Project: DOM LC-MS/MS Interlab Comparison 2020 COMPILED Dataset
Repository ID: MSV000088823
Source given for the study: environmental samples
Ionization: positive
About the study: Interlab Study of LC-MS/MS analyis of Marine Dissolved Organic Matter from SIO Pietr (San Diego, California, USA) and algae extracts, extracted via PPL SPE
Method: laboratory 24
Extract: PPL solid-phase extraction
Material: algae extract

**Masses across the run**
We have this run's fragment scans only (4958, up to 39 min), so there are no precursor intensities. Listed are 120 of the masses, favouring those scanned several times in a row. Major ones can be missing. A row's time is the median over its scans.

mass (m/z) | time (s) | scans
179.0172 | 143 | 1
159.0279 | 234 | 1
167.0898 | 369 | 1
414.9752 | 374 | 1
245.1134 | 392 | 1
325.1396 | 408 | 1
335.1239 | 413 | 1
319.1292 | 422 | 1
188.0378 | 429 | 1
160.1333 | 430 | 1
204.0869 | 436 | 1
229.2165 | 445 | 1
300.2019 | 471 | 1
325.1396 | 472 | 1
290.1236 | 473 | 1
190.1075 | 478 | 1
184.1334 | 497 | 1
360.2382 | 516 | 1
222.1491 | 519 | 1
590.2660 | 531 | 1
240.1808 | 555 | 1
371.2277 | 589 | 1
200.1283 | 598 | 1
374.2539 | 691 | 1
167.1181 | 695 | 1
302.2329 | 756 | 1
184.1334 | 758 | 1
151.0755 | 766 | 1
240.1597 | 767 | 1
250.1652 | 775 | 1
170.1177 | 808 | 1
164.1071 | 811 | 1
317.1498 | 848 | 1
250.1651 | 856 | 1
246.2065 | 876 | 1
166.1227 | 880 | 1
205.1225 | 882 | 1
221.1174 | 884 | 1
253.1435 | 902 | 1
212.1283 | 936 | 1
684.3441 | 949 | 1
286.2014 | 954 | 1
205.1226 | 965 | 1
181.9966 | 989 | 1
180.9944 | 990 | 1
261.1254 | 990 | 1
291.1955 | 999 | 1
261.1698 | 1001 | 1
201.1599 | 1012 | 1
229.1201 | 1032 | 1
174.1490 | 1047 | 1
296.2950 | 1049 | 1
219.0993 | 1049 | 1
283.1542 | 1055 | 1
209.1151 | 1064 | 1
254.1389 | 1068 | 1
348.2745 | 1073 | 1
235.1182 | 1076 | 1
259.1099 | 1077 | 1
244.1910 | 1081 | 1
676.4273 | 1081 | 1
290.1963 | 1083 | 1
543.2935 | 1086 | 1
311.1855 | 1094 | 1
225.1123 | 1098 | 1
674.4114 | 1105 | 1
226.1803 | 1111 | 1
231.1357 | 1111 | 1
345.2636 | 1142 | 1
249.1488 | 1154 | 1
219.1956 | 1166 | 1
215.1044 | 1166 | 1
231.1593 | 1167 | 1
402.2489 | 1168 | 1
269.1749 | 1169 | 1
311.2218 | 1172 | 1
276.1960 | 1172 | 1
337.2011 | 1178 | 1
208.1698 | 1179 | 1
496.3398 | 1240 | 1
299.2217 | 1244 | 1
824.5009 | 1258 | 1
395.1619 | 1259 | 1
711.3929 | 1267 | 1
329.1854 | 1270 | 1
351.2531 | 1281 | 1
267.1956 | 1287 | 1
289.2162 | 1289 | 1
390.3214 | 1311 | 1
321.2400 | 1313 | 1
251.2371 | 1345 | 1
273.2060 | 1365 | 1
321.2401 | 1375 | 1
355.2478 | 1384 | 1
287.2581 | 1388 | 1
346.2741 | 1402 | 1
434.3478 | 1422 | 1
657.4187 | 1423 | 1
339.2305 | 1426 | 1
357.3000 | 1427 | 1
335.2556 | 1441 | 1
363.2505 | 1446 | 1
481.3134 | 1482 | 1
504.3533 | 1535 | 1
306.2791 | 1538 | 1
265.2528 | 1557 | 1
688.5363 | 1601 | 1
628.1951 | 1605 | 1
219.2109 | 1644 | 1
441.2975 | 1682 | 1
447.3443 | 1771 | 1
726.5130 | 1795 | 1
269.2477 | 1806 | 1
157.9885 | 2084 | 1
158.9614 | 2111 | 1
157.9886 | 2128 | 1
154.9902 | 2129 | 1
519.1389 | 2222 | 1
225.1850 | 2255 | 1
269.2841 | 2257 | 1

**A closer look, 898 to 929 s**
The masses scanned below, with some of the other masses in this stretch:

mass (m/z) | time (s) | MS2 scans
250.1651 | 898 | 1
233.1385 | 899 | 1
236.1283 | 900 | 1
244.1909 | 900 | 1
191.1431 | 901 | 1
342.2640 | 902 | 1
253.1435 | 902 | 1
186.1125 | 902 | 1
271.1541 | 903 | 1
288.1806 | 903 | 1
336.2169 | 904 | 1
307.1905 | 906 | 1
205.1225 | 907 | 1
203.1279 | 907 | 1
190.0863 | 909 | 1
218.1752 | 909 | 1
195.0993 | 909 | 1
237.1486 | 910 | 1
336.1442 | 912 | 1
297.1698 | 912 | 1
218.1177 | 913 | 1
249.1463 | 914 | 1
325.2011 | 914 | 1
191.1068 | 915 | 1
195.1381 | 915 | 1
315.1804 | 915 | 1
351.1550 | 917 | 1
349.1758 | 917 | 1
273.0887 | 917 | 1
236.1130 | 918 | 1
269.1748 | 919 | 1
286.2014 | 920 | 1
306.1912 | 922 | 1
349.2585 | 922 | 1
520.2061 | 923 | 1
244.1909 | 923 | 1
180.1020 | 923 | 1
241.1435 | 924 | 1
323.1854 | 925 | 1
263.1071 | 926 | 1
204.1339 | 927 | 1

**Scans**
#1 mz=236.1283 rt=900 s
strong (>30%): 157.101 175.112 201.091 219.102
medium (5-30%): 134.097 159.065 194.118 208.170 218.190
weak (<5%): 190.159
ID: The ion is C13H18NO3+.
Peaks:
- 219.102: C13H15O3+
- 201.091: C13H13O2+
- 194.118: C11H16NO2+
- 175.112: C12H15O+
- 157.101: C12H13+

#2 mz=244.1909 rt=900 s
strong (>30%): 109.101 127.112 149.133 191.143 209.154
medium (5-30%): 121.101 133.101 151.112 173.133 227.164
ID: The ion is C13H26NO3+.
Peaks:
- 227.164: C13H23O3+
- 209.154: C13H21O2+
- 191.143: C13H19O+
- 173.133: C13H17+
- 151.112: C10H15O+
- 149.133: C11H17+
- 133.101: C10H13+
- 127.112: C8H15O+
- 109.101: C8H13+

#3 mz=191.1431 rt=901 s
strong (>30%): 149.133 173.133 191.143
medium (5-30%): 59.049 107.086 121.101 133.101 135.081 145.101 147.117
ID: The ion is C13H19O+.
Peaks:
- 191.143: precursor
- 173.133: C13H17+
- 149.133: C11H17+
- 147.117: C11H15+
- 145.101: C11H13+
- 135.081: C9H11O+
- 133.101: C10H13+
- 107.086: C8H11+
- 59.049: C3H7O+

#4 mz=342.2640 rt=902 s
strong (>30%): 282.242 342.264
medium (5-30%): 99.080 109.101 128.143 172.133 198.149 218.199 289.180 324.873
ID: The ion is C19H36NO4+.
Peaks:
- 342.264: precursor
- 282.242: C17H32NO2+
- 198.149: C11H20NO2+
- 172.133: C9H18NO2+
- 128.143: C8H18N+
- 109.101: C8H13+
- 99.080: C6H11O+

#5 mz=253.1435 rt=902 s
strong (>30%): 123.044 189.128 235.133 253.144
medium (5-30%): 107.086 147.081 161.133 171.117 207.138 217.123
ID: The ion is C14H21O4+.
Peaks:
- 253.144: precursor
- 235.133: C14H19O3+
- 217.123: C14H17O2+
- 207.138: C13H19O2+
- 189.128: C13H17O+
- 171.117: C13H15+
- 161.133: C12H17+
- 147.081: C10H11O+
- 123.044: C7H7O2+
- 107.086: C8H11+

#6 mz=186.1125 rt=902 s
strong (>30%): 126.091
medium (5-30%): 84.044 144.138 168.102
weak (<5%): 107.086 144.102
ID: The ion is C9H16NO3+.
Peaks:
- 168.102: C9H14NO2+
- 144.102: C7H14NO2+
- 126.091: C7H12NO+
- 84.044: C4H6NO+

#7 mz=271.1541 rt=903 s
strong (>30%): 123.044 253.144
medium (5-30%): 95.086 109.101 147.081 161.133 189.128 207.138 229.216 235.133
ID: Ion C14H23O5+, likely [M+H]+ of C14H22O5; structure open.
Peaks:
- 253.144: C14H21O4+
- 235.133: C14H19O3+
- 207.138: C13H19O2+
- 189.128: C13H17O+
- 161.133: C12H17+
- 147.081: C10H11O+
- 123.044: C7H7O2+
- 109.101: C8H13+
- 95.086: C7H11+

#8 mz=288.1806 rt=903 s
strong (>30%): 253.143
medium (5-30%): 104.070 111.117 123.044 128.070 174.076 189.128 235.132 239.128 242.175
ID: Comes out with scan 7, and the two masses fit one molecule, C14H22O5, as [M+H]+ there and [M+NH4]+ here. That would make the ion C14H26NO5+.
Peaks:
- 253.143: C14H21O4+
- 242.175: C13H24NO3+
- 239.128: C13H19O4+
- 235.132: C14H19O3+
- 189.128: C13H17O+
- 174.076: C7H12NO4+
- 123.044: C7H7O2+
- 111.117: C8H15+

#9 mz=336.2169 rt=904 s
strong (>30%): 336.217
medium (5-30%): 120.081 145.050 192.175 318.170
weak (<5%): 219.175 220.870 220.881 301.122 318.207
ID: Best ion formula, uncertain: C19H30NO4+.
Peaks:
- 336.217: precursor
- 318.207: C19H28NO3+
- 219.175: C15H23O+
- 192.175: C13H22N+
- 145.050: C6H9O4+
- 120.081: C8H10N+

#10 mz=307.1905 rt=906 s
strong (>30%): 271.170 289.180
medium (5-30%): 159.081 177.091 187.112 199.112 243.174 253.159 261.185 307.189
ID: The ion is C18H27O4+.
Peaks:
- 307.189: precursor
- 289.180: C18H25O3+
- 271.170: C18H23O2+
- 261.185: C17H25O2+
- 253.159: C18H21O+
- 243.174: C17H23O+
- 187.112: C13H15O+
- 177.091: C11H13O2+
- 159.081: C11H11O+

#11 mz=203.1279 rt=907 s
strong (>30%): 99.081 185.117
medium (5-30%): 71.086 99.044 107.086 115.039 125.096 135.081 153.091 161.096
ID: Ion C10H19O4+, likely [M+H]+ of C10H18O4; structure open.
Peaks:
- 185.117: C10H17O3+
- 153.091: C9H13O2+
- 135.081: C9H11O+
- 125.096: C8H13O+
- 115.039: C5H7O3+
- 107.086: C8H11+
- 99.081: C6H11O+
- 99.044: C5H7O2+
- 71.086: C5H11+

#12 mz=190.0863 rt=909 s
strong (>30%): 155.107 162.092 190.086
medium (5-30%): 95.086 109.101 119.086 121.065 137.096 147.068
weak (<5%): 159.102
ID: The ion is C11H12NO2+.

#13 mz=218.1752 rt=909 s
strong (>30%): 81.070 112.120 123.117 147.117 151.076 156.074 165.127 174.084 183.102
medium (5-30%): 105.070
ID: Ion C11H24NO3+, likely [M+NH4]+ of C11H20O3; structure open.

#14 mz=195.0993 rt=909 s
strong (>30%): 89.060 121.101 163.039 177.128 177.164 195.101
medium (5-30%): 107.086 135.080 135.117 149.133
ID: Small ions: 89.060 C4H9O2+.

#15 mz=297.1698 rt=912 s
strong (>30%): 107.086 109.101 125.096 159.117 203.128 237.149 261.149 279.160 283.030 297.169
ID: The ion is C16H25O5+.
Peaks:
- 297.169: precursor
- 279.160: C16H23O4+
- 261.149: C16H21O3+
- 237.149: C14H21O3+
- 203.128: C10H19O4+
- 159.117: C12H15+
- 125.096: C8H13O+
- 109.101: C8H13+
- 107.086: C8H11+

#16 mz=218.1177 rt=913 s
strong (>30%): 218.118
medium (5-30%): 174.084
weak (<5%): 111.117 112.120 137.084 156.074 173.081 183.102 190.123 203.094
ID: Precursor loses CO to 190.123.

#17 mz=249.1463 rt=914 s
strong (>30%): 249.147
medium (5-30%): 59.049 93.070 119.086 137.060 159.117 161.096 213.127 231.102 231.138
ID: Best ion formula, uncertain: C13H22NaO3+. This ion alone may not settle the call.
Peaks:
- 249.147: precursor
- 161.096: C11H13O+
- 159.117: C12H15+
- 137.060: C8H9O2+
- 119.086: C9H11+
- 93.070: C7H9+
- 59.049: C3H7O+

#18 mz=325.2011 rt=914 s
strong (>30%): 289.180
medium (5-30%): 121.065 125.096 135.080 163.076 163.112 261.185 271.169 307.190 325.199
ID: Ion C18H29O5+, likely [M+H]+ of C18H28O5; structure open.
Peaks:
- 325.199: precursor
- 307.190: C18H27O4+
- 289.180: C18H25O3+
- 271.169: C18H23O2+
- 261.185: C17H25O2+
- 163.112: C11H15O+
- 163.076: C10H11O2+
- 135.080: C9H11O+
- 125.096: C8H13O+
- 121.065: C8H9O+

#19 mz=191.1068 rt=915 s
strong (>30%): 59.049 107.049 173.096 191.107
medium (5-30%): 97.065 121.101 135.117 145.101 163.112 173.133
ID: The ion is C12H15O2+.
Peaks:
- 191.107: precursor
- 173.096: C12H13O+
- 163.112: C11H15O+
- 145.101: C11H13+
- 135.117: C10H15+
- 107.049: C7H7O+
- 97.065: C6H9O+
- 59.049: C3H7O+

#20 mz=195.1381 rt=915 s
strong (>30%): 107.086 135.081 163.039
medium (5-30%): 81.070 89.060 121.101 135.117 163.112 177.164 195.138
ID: The ion is C12H19O2+.
Peaks:
- 195.138: precursor
- 163.112: C11H15O+
- 135.117: C10H15+
- 135.081: C9H11O+
- 107.086: C8H11+
- 81.070: C6H9+

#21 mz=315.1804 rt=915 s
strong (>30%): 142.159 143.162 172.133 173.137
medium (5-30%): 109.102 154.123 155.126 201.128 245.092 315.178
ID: The ion is C16H27O6+. This ion alone may not settle the call. Much of the strong signal is not assigned to this ion.

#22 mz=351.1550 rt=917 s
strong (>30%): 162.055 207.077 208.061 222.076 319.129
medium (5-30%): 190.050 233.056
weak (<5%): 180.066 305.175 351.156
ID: Best ion formula, uncertain: C17H23N2O6+.
Peaks:
- 351.156: precursor
- 319.129: C16H19N2O5+
- 233.056: C11H9N2O4+
- 222.076: C11H12NO4+
- 208.061: C10H10NO4+
- 207.077: C10H11N2O3+
- 190.050: C10H8NO3+
- 162.055: C9H8NO2+

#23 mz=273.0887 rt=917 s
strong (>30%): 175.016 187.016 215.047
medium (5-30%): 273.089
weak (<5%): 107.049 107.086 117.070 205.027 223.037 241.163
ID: Best ion formula, uncertain: C12H18O5P+.
Peaks:
- 273.089: precursor
- 215.047: C9H12O4P+
- 205.027: C7H10O5P+
- 187.016: C7H8O4P+
- 175.016: C6H8O4P+
- 117.070: C9H9+

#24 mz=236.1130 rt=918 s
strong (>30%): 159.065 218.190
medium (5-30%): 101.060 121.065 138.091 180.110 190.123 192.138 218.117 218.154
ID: The ion is C9H18NO6+.
Peaks:
- 159.065: C7H11O4+
- 121.065: C8H9O+
- 101.060: C5H9O2+
Ranked candidates for C9H14O6 [M+NH4]+:
- triacetin, CC(=O)OCC(COC(C)=O)OC(C)=O, p=0.43
- none of these, p=0.57

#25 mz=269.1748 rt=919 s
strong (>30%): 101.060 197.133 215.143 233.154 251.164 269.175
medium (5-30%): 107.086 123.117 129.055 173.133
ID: The ion is C15H25O4+.
Peaks:
- 269.175: precursor
- 251.164: C15H23O3+
- 233.154: C15H21O2+
- 215.143: C15H19O+
- 197.133: C15H17+
- 173.133: C13H17+
- 129.055: C6H9O3+
- 123.117: C9H15+
- 107.086: C8H11+
- 101.060: C5H9O2+

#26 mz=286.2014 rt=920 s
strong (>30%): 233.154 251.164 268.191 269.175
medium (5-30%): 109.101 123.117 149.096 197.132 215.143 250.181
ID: The ion is C15H28NO4+.
Peaks:
- 269.175: C15H25O4+
- 268.191: C15H26NO3+
- 251.164: C15H23O3+
- 250.181: C15H24NO2+
- 233.154: C15H21O2+
- 215.143: C15H19O+
- 197.132: C15H17+
- 149.096: C10H13O+
- 123.117: C9H15+
- 109.101: C8H13+

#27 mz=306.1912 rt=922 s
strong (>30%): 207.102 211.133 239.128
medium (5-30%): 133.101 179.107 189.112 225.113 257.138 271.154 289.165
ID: The ion is C14H28NO6+.
Peaks:
- 289.165: C14H25O6+
- 271.154: C14H23O5+
- 257.138: C13H21O5+
- 239.128: C13H19O4+
- 225.113: C12H17O4+
- 211.133: C12H19O3+
- 207.102: C12H15O3+
- 189.112: C9H17O4+
- 179.107: C11H15O2+
- 133.101: C10H13+

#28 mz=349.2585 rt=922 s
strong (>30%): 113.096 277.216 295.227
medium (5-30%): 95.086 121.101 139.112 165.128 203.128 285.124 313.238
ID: Ion C18H37O6+, likely [M+H]+ of C18H36O6; structure open.
Peaks:
- 313.238: C18H33O4+
- 295.227: C18H31O3+
- 277.216: C18H29O2+
- 203.128: C10H19O4+
- 165.128: C11H17O+
- 139.112: C9H15O+
- 113.096: C7H13O+
- 95.086: C7H11+
Ranked candidates for C18H36O6 [M+H]+:
- 9,10,12,13-Tetrahydroxyoctadecanoic acid, CCCCCC(O)C(O)CC(O)C(O)CCCCCCCC(=O)O, p=0.34
- Tetrasclerol E, CCCC(O)C(O)CCC(O)C(O)CCCCCCCCC(=O)O, p=0.06
- none of these, p=0.60

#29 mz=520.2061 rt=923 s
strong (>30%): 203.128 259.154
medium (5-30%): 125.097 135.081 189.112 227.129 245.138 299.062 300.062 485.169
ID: Ion C19H38NO13S+, likely [M+NH4]+ of C19H34O13S; structure open.
Peaks:
- 485.169: C19H33O12S+
- 299.062: C9H15O11+
- 259.154: C13H23O5+
- 245.138: C12H21O5+
- 227.129: C12H19O4+
- 203.128: C10H19O4+
- 189.112: C9H17O4+
- 135.081: C9H11O+
- 125.097: C8H13O+
Ranked candidates for C19H34O13S [M+NH4]+:
- COC(=O)CCCCCCCC(=O)OCC(O)COC1OC(CS(=O)(=O)O)C(O)C(O)C1O (in silico), p=0.15
- COC(=O)CCCCCCCC(=O)OCC(CO)OC1OC(CS(=O)(=O)O)C(O)C(O)C1O (in silico), p=0.03
- none of these, p=0.82

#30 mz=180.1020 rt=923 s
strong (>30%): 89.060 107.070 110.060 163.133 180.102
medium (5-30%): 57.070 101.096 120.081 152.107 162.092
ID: Ion C10H14NO2+, likely [M+H]+ of C10H13NO2; structure open.
Peaks:
- 180.102: precursor
- 162.092: C10H12NO+
- 152.107: C9H14NO+
- 120.081: C8H10N+
- 110.060: C6H8NO+
- 57.070: C4H9+

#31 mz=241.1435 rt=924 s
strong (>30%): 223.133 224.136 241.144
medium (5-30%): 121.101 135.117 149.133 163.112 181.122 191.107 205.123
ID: Ion C13H21O4+, likely [M+H]+ of C13H20O4; structure open.
Peaks:
- 241.144: precursor
- 223.133: C13H19O3+
- 205.123: C13H17O2+
- 191.107: C12H15O2+
- 181.122: C11H17O2+
- 163.112: C11H15O+
- 149.133: C11H17+
- 135.117: C10H15+

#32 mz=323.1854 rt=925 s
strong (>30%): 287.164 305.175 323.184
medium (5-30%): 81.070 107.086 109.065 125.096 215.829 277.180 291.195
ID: The ion is C18H27O5+.
Peaks:
- 323.184: precursor
- 305.175: C18H25O4+
- 287.164: C18H23O3+
- 277.180: C17H25O3+
- 125.096: C8H13O+
- 109.065: C7H9O+
- 107.086: C8H11+
- 81.070: C6H9+

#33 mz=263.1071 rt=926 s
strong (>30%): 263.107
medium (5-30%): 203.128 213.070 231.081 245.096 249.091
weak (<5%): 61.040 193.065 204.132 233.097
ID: Level 4: C18H15O2+.
Peaks:
- 263.107: precursor
- 249.091: C17H13O2+
- 245.096: C18H13O+
- 233.097: C17H13O+
- 231.081: C17H11O+
- 213.070: C17H9+
- 193.065: C14H9O+

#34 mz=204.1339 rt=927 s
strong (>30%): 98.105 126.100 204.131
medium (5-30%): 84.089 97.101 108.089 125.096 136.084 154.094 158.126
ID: Unassigned.

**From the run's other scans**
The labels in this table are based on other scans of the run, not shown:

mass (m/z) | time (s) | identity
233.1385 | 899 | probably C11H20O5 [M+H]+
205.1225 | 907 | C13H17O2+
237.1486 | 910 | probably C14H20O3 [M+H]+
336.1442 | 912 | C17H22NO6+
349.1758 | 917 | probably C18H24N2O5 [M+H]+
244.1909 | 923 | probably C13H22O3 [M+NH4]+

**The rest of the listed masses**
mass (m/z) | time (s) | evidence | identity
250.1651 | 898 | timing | probably [M+NH4]+ of the molecule that gives 233.1385 (C11H20O5)
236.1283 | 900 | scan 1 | C13H18NO3+
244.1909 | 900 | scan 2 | C13H26NO3+
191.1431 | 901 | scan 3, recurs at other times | C13H19O+ (perhaps background, or a peak's tail)
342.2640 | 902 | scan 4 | C19H36NO4+
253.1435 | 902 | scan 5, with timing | probably [M+H-H2O]+ of the molecule that gives 271.1541 (C14H22O5)
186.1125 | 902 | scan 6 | C9H16NO3+
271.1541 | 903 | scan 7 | probably C14H22O5 [M+H]+
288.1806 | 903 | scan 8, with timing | probably [M+NH4]+ of the molecule that gives 271.1541 (C14H22O5)
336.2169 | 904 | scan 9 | tentatively C19H30NO4+
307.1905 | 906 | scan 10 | C18H27O4+
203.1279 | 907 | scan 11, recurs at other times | probably C10H18O4 [M+H]+ (perhaps background, or a peak's tail)
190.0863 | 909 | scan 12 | probably C11H12NO2+
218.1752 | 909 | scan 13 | probably C11H20O3 [M+NH4]+
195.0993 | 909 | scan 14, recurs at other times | unknown (perhaps background, or a peak's tail)
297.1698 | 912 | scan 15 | C16H25O5+
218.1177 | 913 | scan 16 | unknown
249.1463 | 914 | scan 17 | tentatively C13H22NaO3+
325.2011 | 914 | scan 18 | probably C18H28O5 [M+H]+
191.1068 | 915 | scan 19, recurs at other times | C12H15O2+ (perhaps background, or a peak's tail)
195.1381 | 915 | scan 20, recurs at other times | C12H19O2+ (perhaps background, or a peak's tail)
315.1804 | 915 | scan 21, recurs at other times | probably C16H27O6+ (the spectrum may be mixed) (perhaps background, or a peak's tail)
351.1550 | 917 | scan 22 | tentatively C17H23N2O6+
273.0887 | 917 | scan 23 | tentatively C12H18O5P+
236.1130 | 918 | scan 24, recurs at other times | C9H18NO6+ (perhaps background, or a peak's tail)
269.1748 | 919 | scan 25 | C15H25O4+
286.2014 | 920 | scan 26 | C15H28NO4+
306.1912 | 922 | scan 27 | C14H28NO6+
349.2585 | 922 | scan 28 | probably C18H36O6 [M+H]+
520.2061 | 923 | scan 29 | probably C19H34O13S [M+NH4]+
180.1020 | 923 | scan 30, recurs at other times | probably C10H13NO2 [M+H]+ (perhaps background, or a peak's tail)
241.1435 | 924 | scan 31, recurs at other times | probably C13H20O4 [M+H]+ (perhaps background, or a peak's tail)
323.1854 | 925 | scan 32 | C18H27O5+
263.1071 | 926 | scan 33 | C18H15O2+
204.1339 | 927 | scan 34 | unknown

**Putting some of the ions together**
- At 899 s, 2 masses probably come from one molecule, C11H20O5: 233.1385 [M+H]+ and 250.1651 [M+NH4]+.
- At 903 s, 3 masses probably come from one molecule, C14H22O5: 271.1541 [M+H]+, 288.1806 [M+NH4]+ and 253.1435 [M+H-H2O]+.